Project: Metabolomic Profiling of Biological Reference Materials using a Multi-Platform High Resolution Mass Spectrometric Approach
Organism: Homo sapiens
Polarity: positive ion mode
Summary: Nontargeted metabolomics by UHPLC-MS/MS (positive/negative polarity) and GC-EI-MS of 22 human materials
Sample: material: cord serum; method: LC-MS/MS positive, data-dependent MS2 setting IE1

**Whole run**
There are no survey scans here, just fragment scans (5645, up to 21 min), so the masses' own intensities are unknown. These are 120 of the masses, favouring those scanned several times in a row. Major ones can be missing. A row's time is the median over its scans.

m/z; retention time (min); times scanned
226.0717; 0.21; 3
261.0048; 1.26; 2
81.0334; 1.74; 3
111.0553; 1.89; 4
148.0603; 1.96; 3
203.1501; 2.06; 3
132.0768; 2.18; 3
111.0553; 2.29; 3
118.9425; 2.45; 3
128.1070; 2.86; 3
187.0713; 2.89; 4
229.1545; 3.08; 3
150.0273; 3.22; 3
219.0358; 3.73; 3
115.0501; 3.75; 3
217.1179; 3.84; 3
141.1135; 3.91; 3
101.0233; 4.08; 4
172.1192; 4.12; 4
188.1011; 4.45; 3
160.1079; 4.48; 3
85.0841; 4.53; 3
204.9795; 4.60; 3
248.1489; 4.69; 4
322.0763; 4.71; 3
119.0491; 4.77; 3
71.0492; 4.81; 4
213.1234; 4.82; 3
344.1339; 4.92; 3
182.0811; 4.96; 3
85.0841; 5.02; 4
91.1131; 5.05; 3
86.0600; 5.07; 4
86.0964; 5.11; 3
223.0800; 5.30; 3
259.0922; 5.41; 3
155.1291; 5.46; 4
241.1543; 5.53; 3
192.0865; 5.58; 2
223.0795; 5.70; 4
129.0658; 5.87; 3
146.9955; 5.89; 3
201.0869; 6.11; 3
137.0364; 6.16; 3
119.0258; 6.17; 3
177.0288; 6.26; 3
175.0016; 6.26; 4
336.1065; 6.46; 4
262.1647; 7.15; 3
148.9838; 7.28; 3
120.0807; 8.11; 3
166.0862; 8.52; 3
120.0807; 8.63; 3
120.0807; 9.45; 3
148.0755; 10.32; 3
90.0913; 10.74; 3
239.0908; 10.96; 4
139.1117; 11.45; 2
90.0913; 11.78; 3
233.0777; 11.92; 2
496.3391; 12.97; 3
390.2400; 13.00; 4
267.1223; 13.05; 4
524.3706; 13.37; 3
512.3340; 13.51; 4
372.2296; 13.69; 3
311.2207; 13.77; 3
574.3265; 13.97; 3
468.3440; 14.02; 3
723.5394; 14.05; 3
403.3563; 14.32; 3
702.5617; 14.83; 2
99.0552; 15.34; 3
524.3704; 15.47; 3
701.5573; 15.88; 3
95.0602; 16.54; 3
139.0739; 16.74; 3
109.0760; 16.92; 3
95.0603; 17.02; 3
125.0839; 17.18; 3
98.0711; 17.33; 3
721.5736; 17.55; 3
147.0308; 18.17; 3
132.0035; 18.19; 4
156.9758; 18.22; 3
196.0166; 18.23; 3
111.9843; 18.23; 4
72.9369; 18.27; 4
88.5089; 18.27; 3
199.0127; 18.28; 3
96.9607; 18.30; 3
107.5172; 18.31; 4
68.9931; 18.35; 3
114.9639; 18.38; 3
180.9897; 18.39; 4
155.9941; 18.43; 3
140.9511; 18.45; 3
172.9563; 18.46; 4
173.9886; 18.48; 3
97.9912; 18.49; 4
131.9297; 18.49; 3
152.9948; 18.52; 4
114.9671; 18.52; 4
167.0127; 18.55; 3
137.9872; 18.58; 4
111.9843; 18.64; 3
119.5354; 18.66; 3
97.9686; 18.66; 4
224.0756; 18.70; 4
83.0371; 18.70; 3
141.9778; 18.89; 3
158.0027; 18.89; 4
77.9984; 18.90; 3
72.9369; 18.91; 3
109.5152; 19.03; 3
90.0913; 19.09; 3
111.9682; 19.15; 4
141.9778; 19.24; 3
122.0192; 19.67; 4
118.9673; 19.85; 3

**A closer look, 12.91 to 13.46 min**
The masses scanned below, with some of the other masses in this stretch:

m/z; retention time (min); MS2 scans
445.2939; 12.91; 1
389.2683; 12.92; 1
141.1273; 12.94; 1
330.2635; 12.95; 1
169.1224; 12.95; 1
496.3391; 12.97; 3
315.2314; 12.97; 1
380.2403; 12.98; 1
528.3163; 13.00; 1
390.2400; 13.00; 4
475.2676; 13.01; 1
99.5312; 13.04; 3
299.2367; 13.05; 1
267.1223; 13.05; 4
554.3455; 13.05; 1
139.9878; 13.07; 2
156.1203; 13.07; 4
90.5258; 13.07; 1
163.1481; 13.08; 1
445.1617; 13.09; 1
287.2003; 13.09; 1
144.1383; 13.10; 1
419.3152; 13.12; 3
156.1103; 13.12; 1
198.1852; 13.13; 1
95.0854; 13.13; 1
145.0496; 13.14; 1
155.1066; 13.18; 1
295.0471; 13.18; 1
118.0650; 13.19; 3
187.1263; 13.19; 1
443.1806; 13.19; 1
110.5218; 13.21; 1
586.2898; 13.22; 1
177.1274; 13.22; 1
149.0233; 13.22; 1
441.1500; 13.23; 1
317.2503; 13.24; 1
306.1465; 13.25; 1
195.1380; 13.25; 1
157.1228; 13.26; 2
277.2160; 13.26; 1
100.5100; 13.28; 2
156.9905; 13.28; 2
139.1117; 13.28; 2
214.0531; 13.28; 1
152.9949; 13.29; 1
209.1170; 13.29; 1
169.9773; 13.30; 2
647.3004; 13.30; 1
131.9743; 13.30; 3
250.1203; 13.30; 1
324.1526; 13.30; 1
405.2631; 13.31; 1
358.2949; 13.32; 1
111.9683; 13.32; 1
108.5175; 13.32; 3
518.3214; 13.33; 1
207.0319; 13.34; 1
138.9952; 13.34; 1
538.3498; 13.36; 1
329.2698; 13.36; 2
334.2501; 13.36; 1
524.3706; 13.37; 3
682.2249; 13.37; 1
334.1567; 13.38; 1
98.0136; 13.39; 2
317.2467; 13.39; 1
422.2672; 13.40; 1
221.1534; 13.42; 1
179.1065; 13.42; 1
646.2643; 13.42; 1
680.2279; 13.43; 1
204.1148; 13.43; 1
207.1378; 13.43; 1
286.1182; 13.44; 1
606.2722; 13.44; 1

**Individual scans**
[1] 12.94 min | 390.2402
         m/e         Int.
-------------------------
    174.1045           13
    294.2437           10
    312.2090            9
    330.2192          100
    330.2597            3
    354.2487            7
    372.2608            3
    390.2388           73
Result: Neutral losses: C2H4O2 to 330.2192. Candidate ion formulas, none certain: C19H37NO5P+ 0.29. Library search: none.

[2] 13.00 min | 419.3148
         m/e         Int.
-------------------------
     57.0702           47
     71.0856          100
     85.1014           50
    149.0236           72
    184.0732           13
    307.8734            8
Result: Ion C26H43O4+, likely [M+H]+ of C26H42O4; structure open. Estimated probability 0.97. Likely class: Benzene and substituted derivatives.
Peaks: 57.0702 C4H9+; 71.0856 C5H11+; 85.1014 C6H13+; 149.0236 C8H5O3+

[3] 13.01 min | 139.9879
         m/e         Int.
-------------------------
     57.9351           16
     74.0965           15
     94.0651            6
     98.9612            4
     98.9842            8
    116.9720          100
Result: Likely inorganic or metal-containing ion. Estimated probability 0.80.

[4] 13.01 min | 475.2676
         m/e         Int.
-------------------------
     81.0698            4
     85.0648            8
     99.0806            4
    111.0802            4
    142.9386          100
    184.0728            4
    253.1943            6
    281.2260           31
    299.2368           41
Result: Best ion formula, uncertain: C27H39O7+. A better scan would help confirm this. Some main peaks are unassigned, so the spectrum may be mixed.

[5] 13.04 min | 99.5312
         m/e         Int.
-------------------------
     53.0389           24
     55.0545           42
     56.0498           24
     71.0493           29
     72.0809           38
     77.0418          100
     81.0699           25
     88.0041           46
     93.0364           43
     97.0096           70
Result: Formula: undetermined. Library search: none.

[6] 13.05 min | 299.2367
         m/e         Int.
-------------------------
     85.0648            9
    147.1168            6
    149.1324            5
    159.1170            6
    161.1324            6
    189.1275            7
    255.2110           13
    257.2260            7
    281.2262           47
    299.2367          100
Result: Composition C21H31O+; not identified further. Estimated probability 1.00. Likely class: Steroids and steroid derivatives.
Peaks: 85.0648 C5H9O+; 147.1168 C11H15+ (C10H16O lost); 149.1324 C11H17+ (C10H14O lost); 159.1170 C12H15+ (C9H16O lost); 161.1324 C12H17+ (C9H14O lost); 189.1275 C13H17O+ (C8H14 lost); 255.2110 C19H27+ (C2H4O lost); 257.2260 C19H29+ (C2H2O lost); 281.2262 C21H29+ (H2O lost); 299.2367 C21H31O+ precursor

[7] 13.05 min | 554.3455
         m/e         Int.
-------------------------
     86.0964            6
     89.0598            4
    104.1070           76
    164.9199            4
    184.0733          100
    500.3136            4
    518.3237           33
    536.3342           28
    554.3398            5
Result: Tentatively the lipid PC 18:0;O (C26H52NO9P, [M+H]+). Estimated probability 0.90.
Peaks: 86.0964 C5H12N+; 104.1070 C5H14NO+; 184.0733 C5H15NO4P+; 518.3237 C26H49NO7P+ (2 H2O lost); 536.3342 C26H51NO8P+ (H2O lost); 554.3398 C26H53NO9P+ precursor

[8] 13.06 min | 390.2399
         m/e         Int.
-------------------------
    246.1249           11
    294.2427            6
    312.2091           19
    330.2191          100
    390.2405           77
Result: Neutral losses: C2H4O2 to 330.2191. Candidate ion formulas, none certain: C19H37NO5P+ 0.34. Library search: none.

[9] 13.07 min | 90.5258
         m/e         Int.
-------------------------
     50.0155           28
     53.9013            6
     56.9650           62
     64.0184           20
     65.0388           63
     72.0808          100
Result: Formula: undetermined. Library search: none.

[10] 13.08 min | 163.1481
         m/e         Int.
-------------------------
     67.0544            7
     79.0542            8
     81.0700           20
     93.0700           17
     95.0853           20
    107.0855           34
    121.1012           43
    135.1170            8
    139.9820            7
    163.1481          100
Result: Composition C12H19+; not identified further. Estimated probability 1.00.
Peaks: 67.0544 C5H7+ (C7H12 lost); 79.0542 C6H7+ (C6H12 lost); 81.0700 C6H9+ (C6H10 lost); 93.0700 C7H9+ (C5H10 lost); 95.0853 C7H11+ (C5H8 lost); 107.0855 C8H11+ (C4H8 lost); 121.1012 C9H13+ (C3H6 lost); 135.1170 C10H15+ (C2H4 lost); 163.1481 C12H19+ precursor

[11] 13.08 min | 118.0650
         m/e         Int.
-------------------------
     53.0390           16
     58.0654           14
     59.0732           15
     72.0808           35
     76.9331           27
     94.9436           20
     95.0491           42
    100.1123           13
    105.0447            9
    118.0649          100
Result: Composition C8H8N+; not identified further.

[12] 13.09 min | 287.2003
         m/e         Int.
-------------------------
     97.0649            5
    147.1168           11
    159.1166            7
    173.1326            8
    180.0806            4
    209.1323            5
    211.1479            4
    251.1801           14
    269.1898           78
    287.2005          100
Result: Ion C19H27O2+, likely [M+H]+ of C19H26O2; structure open. Estimated probability 0.83. Likely class: Steroids and steroid derivatives.
Peaks: 97.0649 C6H9O+ (C13H18O lost); 147.1168 C11H15+ (C8H12O2 lost); 159.1166 C12H15+ (C7H12O2 lost); 173.1326 C13H17+ (C6H10O2 lost); 209.1323 C16H17+; 211.1479 C16H19+ (C3H8O2 lost); 251.1801 C19H23+ (2 H2O lost); 269.1898 C19H25O+ (H2O lost); 287.2005 C19H27O2+ precursor
Structure candidates for C19H26O2 [M+H]+, most likely first: 0.15 CC12CCC3C(CC=C4CC(O)CCC43C)C1=CCC2=O; 0.05 CC12CCC3C(C=CC4=CCC(O)CC43C)C1CCC2=O; 0.05 CC12CCC3C(CC=C4CCCC(=O)C43C)C1CCC2=O; 0.75 none of these

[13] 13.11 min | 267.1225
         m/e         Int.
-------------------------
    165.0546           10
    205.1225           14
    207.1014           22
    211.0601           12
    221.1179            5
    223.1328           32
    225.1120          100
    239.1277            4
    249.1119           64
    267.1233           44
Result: Composition C14H19O5+; not identified further. Estimated probability 1.00.
Peaks: 165.0546 C9H9O3+ (C5H10O2 lost); 205.1225 C13H17O2+ (CH2O3 lost); 207.1014 C12H15O3+ (C2H4O2 lost); 211.0601 C10H11O5+ (C4H8 lost); 221.1179 C13H17O3+ (CH2O2 lost); 223.1328 C13H19O3+ (CO2 lost); 225.1120 C12H17O4+ (C2H2O lost); 239.1277 C13H19O4+ (CO lost); 249.1119 C14H17O4+ (H2O lost); 267.1233 C14H19O5+ precursor

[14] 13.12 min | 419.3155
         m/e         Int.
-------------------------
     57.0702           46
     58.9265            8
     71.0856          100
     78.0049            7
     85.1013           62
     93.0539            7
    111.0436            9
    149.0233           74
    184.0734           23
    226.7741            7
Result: Ion C26H43O4+, likely [M+H]+ of C26H42O4; structure open. Estimated probability 0.95. Likely class: Benzene and substituted derivatives.
Peaks: 57.0702 C4H9+; 71.0856 C5H11+; 85.1013 C6H13+; 93.0539 C3H9O3+; 111.0436 C6H7O2+; 149.0233 C8H5O3+

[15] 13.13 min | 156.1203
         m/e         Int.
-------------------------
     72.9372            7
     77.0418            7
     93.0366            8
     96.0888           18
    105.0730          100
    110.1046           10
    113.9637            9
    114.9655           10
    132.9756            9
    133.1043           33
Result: Formula: undetermined. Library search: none.

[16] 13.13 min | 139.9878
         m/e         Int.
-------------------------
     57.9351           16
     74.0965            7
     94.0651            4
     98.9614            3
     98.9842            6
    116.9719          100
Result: Likely inorganic or metal-containing ion. Estimated probability 0.80.

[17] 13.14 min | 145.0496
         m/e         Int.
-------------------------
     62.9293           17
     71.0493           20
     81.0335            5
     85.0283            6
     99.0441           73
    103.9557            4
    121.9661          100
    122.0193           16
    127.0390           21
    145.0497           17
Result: Composition C6H9O4+; not identified further. Possibly formed in the source.

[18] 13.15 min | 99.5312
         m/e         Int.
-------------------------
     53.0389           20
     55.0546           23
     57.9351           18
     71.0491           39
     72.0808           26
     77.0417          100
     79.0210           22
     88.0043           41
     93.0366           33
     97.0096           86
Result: Formula: undetermined. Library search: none.

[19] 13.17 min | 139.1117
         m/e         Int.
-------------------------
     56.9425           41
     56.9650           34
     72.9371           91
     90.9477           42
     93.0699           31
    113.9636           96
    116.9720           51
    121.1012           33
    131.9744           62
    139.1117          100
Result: Best ion formula, uncertain: C9H15O+. Some main peaks are unassigned, so the spectrum may be mixed.

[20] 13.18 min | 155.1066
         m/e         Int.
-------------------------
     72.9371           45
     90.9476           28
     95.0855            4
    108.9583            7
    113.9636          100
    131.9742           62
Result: Ion C9H15O2+, likely [M+H]+ of C9H14O2; structure open. Some main peaks are unassigned, so the spectrum may be mixed.

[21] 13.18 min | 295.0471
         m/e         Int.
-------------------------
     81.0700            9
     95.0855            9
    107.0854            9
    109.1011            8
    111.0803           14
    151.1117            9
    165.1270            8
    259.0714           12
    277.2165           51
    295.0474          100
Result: Neutral losses: HCl to 259.0714. Small ions: 111.0803 C7H11O+, 109.1011 C8H13+, 107.0854 C8H11+, 95.0855 C7H11+, 81.0700 C6H9+. Formula: undetermined. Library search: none.

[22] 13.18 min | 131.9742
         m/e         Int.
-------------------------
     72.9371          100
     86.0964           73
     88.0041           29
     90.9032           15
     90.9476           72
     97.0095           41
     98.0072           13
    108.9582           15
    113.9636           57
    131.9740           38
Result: Likely iron adduct ion: FeC2H6NO2+. Estimated probability 0.97.

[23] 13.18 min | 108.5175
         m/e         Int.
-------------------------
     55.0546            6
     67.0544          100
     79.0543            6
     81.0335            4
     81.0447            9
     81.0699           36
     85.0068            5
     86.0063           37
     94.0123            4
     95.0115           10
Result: Formula: undetermined. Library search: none.

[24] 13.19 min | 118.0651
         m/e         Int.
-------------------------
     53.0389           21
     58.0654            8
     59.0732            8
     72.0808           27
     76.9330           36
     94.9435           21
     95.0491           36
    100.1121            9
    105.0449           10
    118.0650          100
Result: Composition C8H8N+; not identified further.

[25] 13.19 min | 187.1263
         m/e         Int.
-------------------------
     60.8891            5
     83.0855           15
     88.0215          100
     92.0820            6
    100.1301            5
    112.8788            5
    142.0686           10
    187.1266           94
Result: Likely 3-cyclohexyl-1,1-dimethylthiourea, CN(C)C(=S)NC1CCCCC1 (C9H18N2S, [M+H]+). Estimated probability 0.74.
Peaks: 83.0855 C6H11+ (piece *C1CCCCC1); 88.0215 C3H6NS+ (C6H13N lost); 142.0686 C7H12NS+ (C2H7N lost); 187.1266 C9H19N2S+ precursor
Structure candidates for C9H18N2S [M+H]+, most likely first: 0.74 3-cyclohexyl-1,1-dimethylthiourea, CN(C)C(=S)NC1CCCCC1; 0.26 none of these

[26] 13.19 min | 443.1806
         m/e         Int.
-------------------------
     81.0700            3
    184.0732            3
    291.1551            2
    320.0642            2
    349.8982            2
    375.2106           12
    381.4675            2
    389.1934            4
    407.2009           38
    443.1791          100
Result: Small ions: 81.0700 C6H9+. Formula: undetermined. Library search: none.

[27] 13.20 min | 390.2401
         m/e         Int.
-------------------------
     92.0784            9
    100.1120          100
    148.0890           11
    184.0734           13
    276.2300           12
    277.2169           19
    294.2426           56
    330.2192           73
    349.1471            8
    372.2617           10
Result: Neutral losses: C2H4O2 to 330.2192. Small ions: 100.1120 C6H14N+. Candidate ion formulas, none certain: C19H37NO5P+ 0.38. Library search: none.

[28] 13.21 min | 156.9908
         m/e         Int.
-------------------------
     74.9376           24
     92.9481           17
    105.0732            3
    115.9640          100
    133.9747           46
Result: Likely inorganic or metal-containing ion. Estimated probability 0.80.

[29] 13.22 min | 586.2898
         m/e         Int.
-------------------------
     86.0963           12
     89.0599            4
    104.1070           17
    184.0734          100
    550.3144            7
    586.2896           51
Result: Small ions: 104.1070 C5H14NO+, 86.0963 C5H12N+. Formula: undetermined. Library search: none.

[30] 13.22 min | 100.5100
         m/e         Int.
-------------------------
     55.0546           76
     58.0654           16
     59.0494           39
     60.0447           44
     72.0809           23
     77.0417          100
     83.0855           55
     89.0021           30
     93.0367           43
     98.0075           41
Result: Formula: undetermined. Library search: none.

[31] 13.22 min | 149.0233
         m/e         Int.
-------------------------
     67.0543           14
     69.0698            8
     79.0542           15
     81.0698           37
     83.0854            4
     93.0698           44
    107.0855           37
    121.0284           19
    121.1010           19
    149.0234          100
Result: Composition C8H5O3+; not identified further. A better scan would help confirm this.

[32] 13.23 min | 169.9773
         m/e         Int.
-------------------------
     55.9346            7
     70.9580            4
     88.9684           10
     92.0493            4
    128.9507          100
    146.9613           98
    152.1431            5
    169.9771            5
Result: Likely inorganic or metal-containing ion. Estimated probability 0.80.

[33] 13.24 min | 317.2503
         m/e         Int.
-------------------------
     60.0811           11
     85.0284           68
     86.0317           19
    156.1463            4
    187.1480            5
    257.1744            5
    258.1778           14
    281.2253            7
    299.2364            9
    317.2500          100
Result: Neutral losses: C3H9N to 258.1778. Small ions: 85.0284 C4H5O2+, 60.0811 C3H10N+. Formula: undetermined. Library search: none.

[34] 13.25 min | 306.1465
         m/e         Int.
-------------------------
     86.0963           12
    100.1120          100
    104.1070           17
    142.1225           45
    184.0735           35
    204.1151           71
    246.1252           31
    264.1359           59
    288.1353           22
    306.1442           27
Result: Neutral losses: H2O to 288.1353, C2H2O to 264.1359, C2H4O2 to 246.1252. Candidate ion formulas, none certain: C13H25NO5P+ 0.83; C14H25ClNO4+ 0.12. Top candidate: [M+H]+ of C13H24NO5P. Assuming C13H25NO5P+: assigned product ions: 288.1353 C13H23NO4P+, 264.1359 C11H23NO4P+, 246.1252 C11H21NO3P+, 184.0735 C5H15NO4P+, 142.1225 C8H16NO+, 104.1070 C5H14NO+, 100.1120 C6H14N+, 86.0963 C5H12N+. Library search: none.

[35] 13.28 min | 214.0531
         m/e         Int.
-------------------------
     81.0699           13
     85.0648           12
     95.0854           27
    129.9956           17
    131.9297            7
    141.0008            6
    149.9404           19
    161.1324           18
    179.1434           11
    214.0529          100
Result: Small ions: 95.0854 C7H11+, 85.0648 C5H9O+, 81.0699 C6H9+. Formula: undetermined. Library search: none.

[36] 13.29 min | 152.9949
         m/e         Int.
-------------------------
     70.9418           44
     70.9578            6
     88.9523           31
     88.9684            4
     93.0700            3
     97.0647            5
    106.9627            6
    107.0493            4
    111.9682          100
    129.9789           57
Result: Likely inorganic or metal-containing ion. Estimated probability 0.80.

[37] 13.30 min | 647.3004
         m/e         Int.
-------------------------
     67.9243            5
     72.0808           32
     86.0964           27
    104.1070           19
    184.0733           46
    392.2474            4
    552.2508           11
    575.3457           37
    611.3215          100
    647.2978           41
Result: Small ions: 104.1070 C5H14NO+, 86.0964 C5H12N+, 72.0808 C4H10N+. Formula: undetermined. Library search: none.

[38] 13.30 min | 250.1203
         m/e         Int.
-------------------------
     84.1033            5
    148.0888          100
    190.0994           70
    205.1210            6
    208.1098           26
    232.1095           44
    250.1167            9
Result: Neutral losses: H2O to 232.1095, C2H2O to 208.1098, C2H4O2 to 190.0994. Candidate ion formulas, none certain: C11H21ClNO3+ 0.13. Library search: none.

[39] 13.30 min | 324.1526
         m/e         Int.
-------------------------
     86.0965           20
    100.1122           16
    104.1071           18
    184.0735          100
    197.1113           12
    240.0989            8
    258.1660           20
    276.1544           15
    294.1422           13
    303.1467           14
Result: Neutral losses: CH2O to 294.1422. Small ions: 104.1071 C5H14NO+, 100.1122 C6H14N+, 86.0965 C5H12N+. Formula: undetermined. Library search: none.

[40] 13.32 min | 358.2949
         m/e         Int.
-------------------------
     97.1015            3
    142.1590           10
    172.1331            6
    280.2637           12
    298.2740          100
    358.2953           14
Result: Composition C20H40NO4+; not identified further. Estimated probability 0.99.
Peaks: 142.1590 C9H20N+; 172.1331 C9H18NO2+ (C11H22O2 lost); 280.2637 C18H34NO+ (C2H6O3 lost); 298.2740 C18H36NO2+ (C2H4O2 lost); 358.2953 C20H40NO4+ precursor

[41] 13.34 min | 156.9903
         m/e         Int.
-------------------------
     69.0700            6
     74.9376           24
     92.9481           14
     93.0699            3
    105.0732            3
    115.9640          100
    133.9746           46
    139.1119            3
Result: Likely inorganic or metal-containing ion. Estimated probability 0.80.

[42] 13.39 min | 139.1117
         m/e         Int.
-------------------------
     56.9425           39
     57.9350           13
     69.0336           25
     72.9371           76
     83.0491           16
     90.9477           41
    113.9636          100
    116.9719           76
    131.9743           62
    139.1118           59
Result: Best ion formula, uncertain: C9H15O+. Some main peaks are unassigned, so the spectrum may be mixed.

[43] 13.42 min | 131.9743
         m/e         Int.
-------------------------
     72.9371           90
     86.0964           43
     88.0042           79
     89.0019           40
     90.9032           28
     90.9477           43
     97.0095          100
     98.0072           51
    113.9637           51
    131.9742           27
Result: Likely iron adduct ion: FeC2H6NO2+. Estimated probability 0.97.

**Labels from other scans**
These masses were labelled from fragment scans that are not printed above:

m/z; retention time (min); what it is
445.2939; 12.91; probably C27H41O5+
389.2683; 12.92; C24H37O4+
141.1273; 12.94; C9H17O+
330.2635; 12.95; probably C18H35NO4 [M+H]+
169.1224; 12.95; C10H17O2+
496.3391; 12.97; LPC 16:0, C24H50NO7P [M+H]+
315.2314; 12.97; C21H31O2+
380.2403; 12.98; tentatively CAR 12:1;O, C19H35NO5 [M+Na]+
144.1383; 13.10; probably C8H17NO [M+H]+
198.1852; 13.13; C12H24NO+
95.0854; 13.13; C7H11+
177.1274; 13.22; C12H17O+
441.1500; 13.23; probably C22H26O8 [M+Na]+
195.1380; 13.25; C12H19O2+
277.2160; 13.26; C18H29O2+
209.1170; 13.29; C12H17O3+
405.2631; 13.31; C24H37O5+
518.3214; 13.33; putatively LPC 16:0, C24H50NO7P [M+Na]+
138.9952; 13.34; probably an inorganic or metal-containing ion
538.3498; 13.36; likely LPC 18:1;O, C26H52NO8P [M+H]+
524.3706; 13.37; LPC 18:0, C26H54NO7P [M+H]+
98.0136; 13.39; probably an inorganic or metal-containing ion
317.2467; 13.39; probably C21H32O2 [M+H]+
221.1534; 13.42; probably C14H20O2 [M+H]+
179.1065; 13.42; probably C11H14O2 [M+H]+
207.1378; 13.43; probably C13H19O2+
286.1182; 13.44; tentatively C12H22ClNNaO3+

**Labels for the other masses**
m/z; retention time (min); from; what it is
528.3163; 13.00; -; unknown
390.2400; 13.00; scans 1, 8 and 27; unknown
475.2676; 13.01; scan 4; tentatively C27H39O7+ (the spectrum may be mixed)
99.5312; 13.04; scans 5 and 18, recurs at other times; unknown (perhaps background, or a peak's tail)
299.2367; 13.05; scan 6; C21H31O+
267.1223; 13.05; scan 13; C14H19O5+
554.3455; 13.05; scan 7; tentatively PC 18:0;O, C26H52NO9P [M+H]+
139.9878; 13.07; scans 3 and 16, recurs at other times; probably an inorganic or metal-containing ion (perhaps background, or a peak's tail)
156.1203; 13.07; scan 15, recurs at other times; unknown (perhaps background, or a peak's tail)
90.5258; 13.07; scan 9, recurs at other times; unknown (perhaps background, or a peak's tail)
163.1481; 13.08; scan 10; C12H19+
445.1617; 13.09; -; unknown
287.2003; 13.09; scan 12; probably C19H26O2 [M+H]+
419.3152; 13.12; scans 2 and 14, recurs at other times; probably C26H42O4 [M+H]+ (perhaps background, or a peak's tail)
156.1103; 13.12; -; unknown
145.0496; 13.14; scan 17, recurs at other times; probably C6H9O4+ (perhaps background, or a peak's tail)
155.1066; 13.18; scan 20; probably C9H14O2 [M+H]+ (the spectrum may be mixed)
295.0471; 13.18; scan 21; unknown
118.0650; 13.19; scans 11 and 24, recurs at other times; probably C8H8N+ (perhaps background, or a peak's tail)
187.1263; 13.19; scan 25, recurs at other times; likely 3-cyclohexyl-1,1-dimethylthiourea, C9H18N2S [M+H]+ (perhaps background, or a peak's tail)
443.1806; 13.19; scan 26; unknown
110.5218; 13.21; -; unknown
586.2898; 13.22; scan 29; unknown
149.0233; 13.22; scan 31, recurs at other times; probably C8H5O3+ (perhaps background, or a peak's tail)
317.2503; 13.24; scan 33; unknown
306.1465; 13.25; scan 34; unknown
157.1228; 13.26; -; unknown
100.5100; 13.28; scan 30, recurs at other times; unknown (perhaps background, or a peak's tail)
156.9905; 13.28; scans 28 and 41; probably an inorganic or metal-containing ion
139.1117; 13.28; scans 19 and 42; tentatively C9H15O+ (the spectrum may be mixed)
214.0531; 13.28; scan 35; unknown
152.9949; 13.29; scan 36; probably an inorganic or metal-containing ion
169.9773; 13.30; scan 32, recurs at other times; probably an inorganic or metal-containing ion (perhaps background, or a peak's tail)
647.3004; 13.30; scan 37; unknown
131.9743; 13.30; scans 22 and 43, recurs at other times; probably an iron adduct ion (perhaps background, or a peak's tail)
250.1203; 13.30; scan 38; unknown
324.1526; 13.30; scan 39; unknown
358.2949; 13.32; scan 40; C20H40NO4+
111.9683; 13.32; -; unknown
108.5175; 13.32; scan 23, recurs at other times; unknown (perhaps background, or a peak's tail)
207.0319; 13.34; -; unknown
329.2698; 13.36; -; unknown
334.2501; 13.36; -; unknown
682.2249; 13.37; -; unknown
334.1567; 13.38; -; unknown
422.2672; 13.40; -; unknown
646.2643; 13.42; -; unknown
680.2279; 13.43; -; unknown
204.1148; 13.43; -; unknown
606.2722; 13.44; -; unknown